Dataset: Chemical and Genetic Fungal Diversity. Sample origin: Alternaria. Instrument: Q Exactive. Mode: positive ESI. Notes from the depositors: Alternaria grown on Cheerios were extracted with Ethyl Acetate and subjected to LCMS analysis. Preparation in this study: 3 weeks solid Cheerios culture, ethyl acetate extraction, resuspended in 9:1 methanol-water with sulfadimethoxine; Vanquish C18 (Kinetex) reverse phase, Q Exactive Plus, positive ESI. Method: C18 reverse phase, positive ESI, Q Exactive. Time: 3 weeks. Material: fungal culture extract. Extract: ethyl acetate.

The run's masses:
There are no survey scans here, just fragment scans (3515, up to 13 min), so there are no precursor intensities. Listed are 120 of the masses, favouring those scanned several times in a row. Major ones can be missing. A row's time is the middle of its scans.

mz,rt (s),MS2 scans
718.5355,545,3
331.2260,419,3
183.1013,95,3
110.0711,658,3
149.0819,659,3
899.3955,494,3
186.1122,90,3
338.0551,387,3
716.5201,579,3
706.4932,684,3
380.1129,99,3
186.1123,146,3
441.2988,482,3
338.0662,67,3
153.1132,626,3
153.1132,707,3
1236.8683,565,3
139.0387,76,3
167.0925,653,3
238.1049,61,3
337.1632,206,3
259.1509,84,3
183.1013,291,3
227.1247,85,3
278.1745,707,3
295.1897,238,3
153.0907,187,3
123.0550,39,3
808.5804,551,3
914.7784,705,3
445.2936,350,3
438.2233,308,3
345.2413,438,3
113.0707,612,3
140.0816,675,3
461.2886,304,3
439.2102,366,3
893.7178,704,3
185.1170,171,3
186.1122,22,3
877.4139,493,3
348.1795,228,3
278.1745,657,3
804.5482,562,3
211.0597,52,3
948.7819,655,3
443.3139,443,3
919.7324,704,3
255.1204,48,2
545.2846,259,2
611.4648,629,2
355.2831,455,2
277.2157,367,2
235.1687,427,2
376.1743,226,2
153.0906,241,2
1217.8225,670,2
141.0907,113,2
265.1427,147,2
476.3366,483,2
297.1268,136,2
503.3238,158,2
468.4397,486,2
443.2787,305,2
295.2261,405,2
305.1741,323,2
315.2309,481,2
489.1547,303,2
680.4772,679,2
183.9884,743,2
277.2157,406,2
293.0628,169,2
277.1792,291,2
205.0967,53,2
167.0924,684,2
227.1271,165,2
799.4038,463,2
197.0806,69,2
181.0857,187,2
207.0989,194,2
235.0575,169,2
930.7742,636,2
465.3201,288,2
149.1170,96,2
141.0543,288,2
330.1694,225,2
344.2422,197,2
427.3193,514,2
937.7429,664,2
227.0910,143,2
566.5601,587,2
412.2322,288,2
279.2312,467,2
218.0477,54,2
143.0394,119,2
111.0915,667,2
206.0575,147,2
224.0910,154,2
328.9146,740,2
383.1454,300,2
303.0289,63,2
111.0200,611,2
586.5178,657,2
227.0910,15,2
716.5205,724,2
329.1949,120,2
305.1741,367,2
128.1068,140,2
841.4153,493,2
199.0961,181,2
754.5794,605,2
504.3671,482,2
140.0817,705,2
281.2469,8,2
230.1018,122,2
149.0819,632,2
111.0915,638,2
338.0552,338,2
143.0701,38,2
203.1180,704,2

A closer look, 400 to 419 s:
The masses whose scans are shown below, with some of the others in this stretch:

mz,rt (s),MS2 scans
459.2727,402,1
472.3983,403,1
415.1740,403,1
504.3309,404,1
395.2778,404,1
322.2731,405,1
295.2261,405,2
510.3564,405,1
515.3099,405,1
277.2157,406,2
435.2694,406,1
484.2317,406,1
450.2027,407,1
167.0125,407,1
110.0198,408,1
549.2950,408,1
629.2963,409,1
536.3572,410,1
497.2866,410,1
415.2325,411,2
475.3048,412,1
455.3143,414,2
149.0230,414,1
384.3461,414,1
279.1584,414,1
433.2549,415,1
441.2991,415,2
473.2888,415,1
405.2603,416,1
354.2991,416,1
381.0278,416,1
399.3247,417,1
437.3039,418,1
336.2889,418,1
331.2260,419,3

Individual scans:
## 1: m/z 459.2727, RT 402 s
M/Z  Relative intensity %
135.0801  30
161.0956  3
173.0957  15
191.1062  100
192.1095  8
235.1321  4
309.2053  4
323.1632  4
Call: Likely CCCCOCCOCC(O)COc1ccc(C(C)(C)c2ccc(OCC3CO3)cc2)cc1 (C27H38O6, [M+H]+). Estimated probability 0.71. Likely class: Benzene and substituted derivatives.
Candidates for C27H38O6 [M+H]+, with the chance of each: CCCCOCCOCC(O)COc1ccc(C(C)(C)c2ccc(OCC3CO3)cc2)cc1 71%; none of these 29%
Assigned peaks: 135.0801 C9H11O+; 173.0957 C12H13O+; 191.1062 C12H15O2+; 235.1321 C14H19O3+; 309.2053 C18H29O4+

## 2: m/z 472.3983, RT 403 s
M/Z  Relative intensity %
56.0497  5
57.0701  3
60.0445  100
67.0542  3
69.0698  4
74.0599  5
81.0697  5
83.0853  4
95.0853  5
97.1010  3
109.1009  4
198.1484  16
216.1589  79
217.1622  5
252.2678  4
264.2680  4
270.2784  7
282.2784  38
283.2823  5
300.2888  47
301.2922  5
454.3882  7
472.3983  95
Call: A weak lead: Cer 27:1;O4, C27H53NO5, [M+H]+. Estimated probability 0.68.
Assigned peaks: 56.0497 C3H6N+; 60.0445 C2H6NO+; 69.0698 C5H9+; 74.0599 C3H8NO+; 81.0697 C6H9+; 83.0853 C6H11+; 95.0853 C7H11+; 109.1009 C8H13+; 198.1484 C11H20NO2+; 216.1589 C11H22NO3+; 252.2678 C17H34N+; 264.2680 C18H34N+; 270.2784 C17H36NO+; 282.2784 C18H36NO+; 300.2888 C18H38NO2+; 454.3882 C27H52NO4+; 472.3983 C27H54NO5+ (precursor)

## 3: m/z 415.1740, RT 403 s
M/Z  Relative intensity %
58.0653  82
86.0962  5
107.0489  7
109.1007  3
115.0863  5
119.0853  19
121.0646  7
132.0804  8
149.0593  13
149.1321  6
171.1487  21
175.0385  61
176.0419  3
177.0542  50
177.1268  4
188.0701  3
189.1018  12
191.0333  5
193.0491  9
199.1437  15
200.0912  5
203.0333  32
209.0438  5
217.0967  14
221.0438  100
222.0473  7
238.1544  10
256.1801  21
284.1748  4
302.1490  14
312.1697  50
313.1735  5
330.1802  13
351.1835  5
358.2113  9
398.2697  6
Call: C23H27O7+; most likely C23H26O7 as [M+H]+. No structure assigned. Estimated probability 0.70.
Assigned peaks: 107.0489 C7H7O+; 119.0853 C9H11+; 121.0646 C8H9O+; 149.0593 C9H9O2+; 149.1321 C11H17+; 175.0385 C10H7O3+; 177.0542 C10H9O3+; 191.0333 C10H7O4+; 193.0491 C10H9O4+; 203.0333 C11H7O4+; 209.0438 C10H9O5+; 221.0438 C11H9O5+

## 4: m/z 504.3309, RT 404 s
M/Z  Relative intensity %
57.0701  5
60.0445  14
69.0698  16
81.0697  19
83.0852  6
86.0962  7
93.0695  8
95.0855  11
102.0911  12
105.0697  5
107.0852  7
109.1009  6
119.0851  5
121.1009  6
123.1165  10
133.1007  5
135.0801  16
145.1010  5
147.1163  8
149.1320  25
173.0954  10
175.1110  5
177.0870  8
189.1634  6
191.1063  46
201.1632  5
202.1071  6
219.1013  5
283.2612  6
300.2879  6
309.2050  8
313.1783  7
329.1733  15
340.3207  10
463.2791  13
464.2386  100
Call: Tentative composition C29H46NO6+. A better scan would help confirm this. Estimated probability 0.81.
Assigned peaks: 57.0701 C4H9+; 60.0445 C2H6NO+; 69.0698 C5H9+; 81.0697 C6H9+; 83.0852 C6H11+; 86.0962 C5H12N+; 93.0695 C7H9+; 95.0855 C7H11+; 102.0911 C5H12NO+; 105.0697 C8H9+; 107.0852 C8H11+; 109.1009 C8H13+; 119.0851 C9H11+; 121.1009 C9H13+; 123.1165 C9H15+; 133.1007 C10H13+; 135.0801 C9H11O+; 145.1010 C11H13+; 147.1163 C11H15+; 149.1320 C11H17+; 173.0954 C12H13O+; 175.1110 C12H15O+; 189.1634 C14H21+; 191.1063 C12H15O2+; 201.1632 C15H21+; 202.1071 C9H16NO4+; 219.1013 C13H15O3+; 309.2050 C18H29O4+; 313.1783 C20H25O3+; 329.1733 C20H25O4+; 340.3207 C21H42NO2+

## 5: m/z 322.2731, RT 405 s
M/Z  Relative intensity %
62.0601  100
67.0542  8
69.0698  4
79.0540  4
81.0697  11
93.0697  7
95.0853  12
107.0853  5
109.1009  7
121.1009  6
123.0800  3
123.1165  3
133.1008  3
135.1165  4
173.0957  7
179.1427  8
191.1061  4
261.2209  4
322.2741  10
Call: A weak lead: NAE 18:3, C20H35NO2, [M+H]+. Estimated probability 0.97.
Assigned peaks: 62.0601 C2H8NO+; 67.0542 C5H7+; 81.0697 C6H9+; 93.0697 C7H9+; 95.0853 C7H11+; 107.0853 C8H11+; 109.1009 C8H13+; 121.1009 C9H13+; 135.1165 C10H15+; 173.0957 C12H13O+; 179.1427 C12H19O+; 322.2741 C20H36NO2+ (precursor)

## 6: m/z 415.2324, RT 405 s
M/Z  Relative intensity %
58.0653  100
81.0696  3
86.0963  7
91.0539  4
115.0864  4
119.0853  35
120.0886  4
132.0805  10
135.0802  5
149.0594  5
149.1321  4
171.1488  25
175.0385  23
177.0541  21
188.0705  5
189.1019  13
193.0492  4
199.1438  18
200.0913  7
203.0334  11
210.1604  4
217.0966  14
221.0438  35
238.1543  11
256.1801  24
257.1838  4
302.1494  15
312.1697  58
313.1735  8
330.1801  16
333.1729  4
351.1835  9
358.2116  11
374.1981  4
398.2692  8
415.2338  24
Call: Likely Tentoxin, CC(C)CC1NC(=O)C(C)N(C)C(=O)CNC(=O)C(=Cc2ccccc2)N(C)C1=O or a close isomer (C22H30N4O4, [M+H]+). Estimated probability 0.87.
Candidates for C22H30N4O4 [M+H]+, with the chance of each: Tentoxin, CC(C)CC1NC(=O)C(C)N(C)C(=O)CNC(=O)C(=Cc2ccccc2)N(C)C1=O 25%; none of these 75%
Assigned peaks: 58.0653 C3H8N+; 86.0963 C5H12N+; 115.0864 C5H11N2O+; 119.0853 C9H11+; 132.0805 C9H10N+; 135.0802 C9H11O+; 149.0594 C9H9O2+; 149.1321 C11H17+; 171.1488 C9H19N2O+; 175.0385 C10H7O3+; 177.0541 C10H9O3+; 188.0705 C11H10NO2+; 189.1019 C11H13N2O+; 199.1438 C10H19N2O2+; 200.0913 C9H14NO4+; 203.0334 C11H7O4+; 217.0966 C12H13N2O2+; 238.1543 C12H20N3O2+; 256.1801 C16H22N3+; 302.1494 C16H20N3O3+; 312.1697 C18H22N3O2+; 330.1801 C18H24N3O3+; 358.2116 C20H28N3O3+; 415.2338 C22H31N4O4+ (precursor)

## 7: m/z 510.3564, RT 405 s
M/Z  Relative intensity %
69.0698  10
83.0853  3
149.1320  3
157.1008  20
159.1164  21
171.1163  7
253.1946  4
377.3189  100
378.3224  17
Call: Tentative composition C32H48NO4+. Estimated probability 0.88.
Assigned peaks: 69.0698 C5H9+; 157.1008 C12H13+; 159.1164 C12H15+; 171.1163 C13H15+; 377.3189 C28H41+

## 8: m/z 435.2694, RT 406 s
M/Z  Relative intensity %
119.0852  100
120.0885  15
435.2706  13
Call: Tentative composition C23H40NaO6+.
Assigned peaks: 119.0852 C9H11+; 435.2706 C23H40NaO6+ (precursor)

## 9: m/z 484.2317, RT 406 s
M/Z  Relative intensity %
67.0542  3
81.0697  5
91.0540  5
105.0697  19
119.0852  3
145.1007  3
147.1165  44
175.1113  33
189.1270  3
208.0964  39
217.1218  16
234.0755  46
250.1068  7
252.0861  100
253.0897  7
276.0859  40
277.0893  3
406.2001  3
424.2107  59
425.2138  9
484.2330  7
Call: Composition C27H34NO7+; not identified further. Estimated probability 0.94.
Assigned peaks: 81.0697 C6H9+; 91.0540 C7H7+; 105.0697 C8H9+; 147.1165 C11H15+; 175.1113 C12H15O+; 208.0964 C11H14NO3+; 217.1218 C14H17O2+; 234.0755 C12H12NO4+; 250.1068 C13H16NO4+; 252.0861 C12H14NO5+; 276.0859 C14H14NO5+; 424.2107 C25H30NO5+; 484.2330 C27H34NO7+ (precursor)

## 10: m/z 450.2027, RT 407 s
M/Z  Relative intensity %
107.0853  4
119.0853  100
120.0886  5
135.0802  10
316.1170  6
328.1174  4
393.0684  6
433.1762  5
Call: C24H33ClNO5+; most likely C24H29ClO5 as [M+NH4]+. No structure assigned. This ion alone may not settle the call. Estimated probability 0.73.
Assigned peaks: 107.0853 C8H11+; 119.0853 C9H11+; 135.0802 C9H11O+; 316.1170 C17H18NO5+; 433.1762 C24H30ClO5+

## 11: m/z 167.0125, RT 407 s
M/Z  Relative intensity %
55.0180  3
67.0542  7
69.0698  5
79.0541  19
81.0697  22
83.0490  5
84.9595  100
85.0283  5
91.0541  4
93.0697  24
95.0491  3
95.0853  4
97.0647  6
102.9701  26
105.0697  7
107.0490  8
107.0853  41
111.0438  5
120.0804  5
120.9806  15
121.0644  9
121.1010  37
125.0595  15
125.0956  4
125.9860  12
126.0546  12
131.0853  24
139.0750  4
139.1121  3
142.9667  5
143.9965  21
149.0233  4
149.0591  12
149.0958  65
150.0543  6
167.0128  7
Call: Tentative composition C11H3O2+. May be an in-source fragment. Some main peaks are unassigned, so the spectrum may be mixed.

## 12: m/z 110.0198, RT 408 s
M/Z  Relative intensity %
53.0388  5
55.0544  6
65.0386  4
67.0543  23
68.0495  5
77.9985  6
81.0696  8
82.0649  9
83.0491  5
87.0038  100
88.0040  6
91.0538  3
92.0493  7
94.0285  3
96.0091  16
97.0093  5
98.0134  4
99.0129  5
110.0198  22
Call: No confident match or formula.

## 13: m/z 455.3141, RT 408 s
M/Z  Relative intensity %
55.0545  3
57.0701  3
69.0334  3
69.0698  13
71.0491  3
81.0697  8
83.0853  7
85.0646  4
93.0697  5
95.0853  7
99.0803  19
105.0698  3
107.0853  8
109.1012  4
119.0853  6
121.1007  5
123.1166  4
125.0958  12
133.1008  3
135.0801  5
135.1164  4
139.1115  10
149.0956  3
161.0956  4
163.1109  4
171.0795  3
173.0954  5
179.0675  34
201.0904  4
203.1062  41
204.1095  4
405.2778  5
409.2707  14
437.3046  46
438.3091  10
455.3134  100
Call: Tentative composition C29H43O4+. A better scan would help confirm this. Estimated probability 0.89.
Assigned peaks: 55.0545 C4H7+; 57.0701 C4H9+; 69.0334 C4H5O+; 69.0698 C5H9+; 71.0491 C4H7O+; 81.0697 C6H9+; 83.0853 C6H11+; 85.0646 C5H9O+; 93.0697 C7H9+; 95.0853 C7H11+; 99.0803 C6H11O+; 105.0698 C8H9+; 107.0853 C8H11+; 109.1012 C8H13+; 119.0853 C9H11+; 121.1007 C9H13+; 123.1166 C9H15+; 125.0958 C8H13O+; 133.1008 C10H13+; 135.0801 C9H11O+; 135.1164 C10H15+; 139.1115 C9H15O+; 149.0956 C10H13O+; 161.0956 C11H13O+; 163.1109 C11H15O+; 171.0795 C12H11O+; 173.0954 C12H13O+; 201.0904 C13H13O2+; 203.1062 C13H15O2+; 405.2778 C28H37O2+; 437.3046 C29H41O3+; 455.3134 C29H43O4+ (precursor)

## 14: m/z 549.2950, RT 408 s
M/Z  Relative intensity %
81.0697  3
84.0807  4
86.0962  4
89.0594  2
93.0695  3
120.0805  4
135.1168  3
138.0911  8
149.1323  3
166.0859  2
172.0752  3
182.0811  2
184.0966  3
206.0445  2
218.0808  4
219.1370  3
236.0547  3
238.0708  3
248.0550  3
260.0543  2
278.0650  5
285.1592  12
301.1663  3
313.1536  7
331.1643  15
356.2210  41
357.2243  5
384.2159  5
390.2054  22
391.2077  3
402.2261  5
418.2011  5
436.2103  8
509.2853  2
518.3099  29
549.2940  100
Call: By mass alone: 149.1323 C11H17+, 138.0911 C8H12NO+, 135.1168 C10H15+, 120.0805 C8H10N+, 93.0695 C7H9+, 89.0594 C4H9O2+, 86.0962 C5H12N+, 84.0807 C5H10N+, 81.0697 C6H9+.

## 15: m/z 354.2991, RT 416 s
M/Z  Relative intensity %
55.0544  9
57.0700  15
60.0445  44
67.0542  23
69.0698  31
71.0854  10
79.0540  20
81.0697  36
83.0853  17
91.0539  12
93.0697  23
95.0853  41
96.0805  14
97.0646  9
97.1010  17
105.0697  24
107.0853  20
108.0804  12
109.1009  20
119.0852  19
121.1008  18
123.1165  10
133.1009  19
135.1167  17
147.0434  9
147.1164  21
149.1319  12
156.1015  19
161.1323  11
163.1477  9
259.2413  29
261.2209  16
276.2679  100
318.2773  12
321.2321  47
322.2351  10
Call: C21H40NO3+; most likely C21H39NO3 as [M+H]+. No structure assigned. Estimated probability 0.89.
Assigned peaks: 55.0544 C4H7+; 57.0700 C4H9+; 60.0445 C2H6NO+; 67.0542 C5H7+; 69.0698 C5H9+; 71.0854 C5H11+; 79.0540 C6H7+; 81.0697 C6H9+; 83.0853 C6H11+; 91.0539 C7H7+; 93.0697 C7H9+; 95.0853 C7H11+; 96.0805 C6H10N+; 97.0646 C6H9O+; 97.1010 C7H13+; 105.0697 C8H9+; 107.0853 C8H11+; 108.0804 C7H10N+; 109.1009 C8H13+; 119.0852 C9H11+; 121.1008 C9H13+; 123.1165 C9H15+; 133.1009 C10H13+; 135.1167 C10H15+; 147.1164 C11H15+; 149.1319 C11H17+; 156.1015 C8H14NO2+; 161.1323 C12H17+; 163.1477 C12H19+; 259.2413 C19H31+; 261.2209 C18H29O+; 276.2679 C19H34N+; 318.2773 C21H36NO+

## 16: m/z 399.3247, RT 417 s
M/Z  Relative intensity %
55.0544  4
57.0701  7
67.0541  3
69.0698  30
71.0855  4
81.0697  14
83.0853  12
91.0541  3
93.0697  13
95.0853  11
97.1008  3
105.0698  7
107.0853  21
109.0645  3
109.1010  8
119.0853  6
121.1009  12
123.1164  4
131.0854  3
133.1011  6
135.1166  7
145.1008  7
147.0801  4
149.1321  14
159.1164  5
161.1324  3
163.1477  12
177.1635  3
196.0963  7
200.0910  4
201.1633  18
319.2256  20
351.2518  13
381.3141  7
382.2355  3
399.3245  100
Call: Composition C27H43O2+; not identified further. Estimated probability 1.00.
Assigned peaks: 55.0544 C4H7+; 57.0701 C4H9+; 67.0541 C5H7+; 69.0698 C5H9+; 71.0855 C5H11+; 81.0697 C6H9+; 83.0853 C6H11+; 91.0541 C7H7+; 93.0697 C7H9+; 95.0853 C7H11+; 97.1008 C7H13+; 105.0698 C8H9+; 107.0853 C8H11+; 109.0645 C7H9O+; 109.1010 C8H13+; 119.0853 C9H11+; 121.1009 C9H13+; 123.1164 C9H15+; 131.0854 C10H11+; 133.1011 C10H13+; 135.1166 C10H15+; 145.1008 C11H13+; 147.0801 C10H11O+; 149.1321 C11H17+; 159.1164 C12H15+; 161.1324 C12H17+; 163.1477 C12H19+; 177.1635 C13H21+; 201.1633 C15H21+; 381.3141 C27H41O+; 399.3245 C27H43O2+ (precursor)

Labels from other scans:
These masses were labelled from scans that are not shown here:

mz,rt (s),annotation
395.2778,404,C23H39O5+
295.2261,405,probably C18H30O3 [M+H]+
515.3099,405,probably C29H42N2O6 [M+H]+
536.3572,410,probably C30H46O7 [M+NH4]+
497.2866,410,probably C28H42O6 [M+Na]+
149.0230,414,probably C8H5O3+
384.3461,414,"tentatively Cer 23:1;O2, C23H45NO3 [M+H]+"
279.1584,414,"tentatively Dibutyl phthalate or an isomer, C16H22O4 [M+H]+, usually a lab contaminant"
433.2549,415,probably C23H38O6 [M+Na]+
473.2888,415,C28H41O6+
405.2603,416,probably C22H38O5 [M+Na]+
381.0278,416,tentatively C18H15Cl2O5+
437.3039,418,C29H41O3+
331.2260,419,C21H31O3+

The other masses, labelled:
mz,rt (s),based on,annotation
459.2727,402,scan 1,"likely CCCCOCCOCC(O)COc1ccc(C(C)(C)c2ccc(OCC3CO3)cc2)cc1, C27H38O6 [M+H]+, usually a lab contaminant"
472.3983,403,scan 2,"tentatively Cer 27:1;O4, C27H53NO5 [M+H]+"
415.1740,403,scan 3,probably C23H26O7 [M+H]+
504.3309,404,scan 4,tentatively C29H46NO6+
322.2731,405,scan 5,"tentatively NAE 18:3, C20H35NO2 [M+H]+"
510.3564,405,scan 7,tentatively C32H48NO4+
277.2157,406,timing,probably [M+H-H2O]+ of the molecule that gives 295.2261 (C18H30O3)
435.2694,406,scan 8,tentatively C23H40NaO6+
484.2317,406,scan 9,C27H34NO7+
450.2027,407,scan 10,probably C24H29ClO5 [M+NH4]+
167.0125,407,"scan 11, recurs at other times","tentatively C11H3O2+ (the spectrum may be mixed) (perhaps background, or a peak's tail)"
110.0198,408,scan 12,no label
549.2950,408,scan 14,no label
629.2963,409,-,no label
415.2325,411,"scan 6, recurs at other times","likely Tentoxin or an isomer, C22H30N4O4 [M+H]+ (perhaps background, or a peak's tail)"
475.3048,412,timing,probably [M+H]+ of the molecule that gives 497.2866 (C28H42O6)
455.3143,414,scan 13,tentatively C29H43O4+
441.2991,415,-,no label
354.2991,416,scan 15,probably C21H39NO3 [M+H]+
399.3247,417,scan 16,C27H43O2+
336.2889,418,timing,probably [M+H-H2O]+ of the molecule that gives 354.2991 (C21H39NO3)

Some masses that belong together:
- At 405 s, 2 masses probably come from one molecule, C18H30O3: 295.2261 [M+H]+ and 277.2157 [M+H-H2O]+.
- At 410 s, 2 masses probably come from one molecule, C28H42O6: 497.2866 [M+Na]+ and 475.3048 [M+H]+.
- At 416 s, 2 masses probably come from one molecule, C21H39NO3: 354.2991 [M+H]+ and 336.2889 [M+H-H2O]+.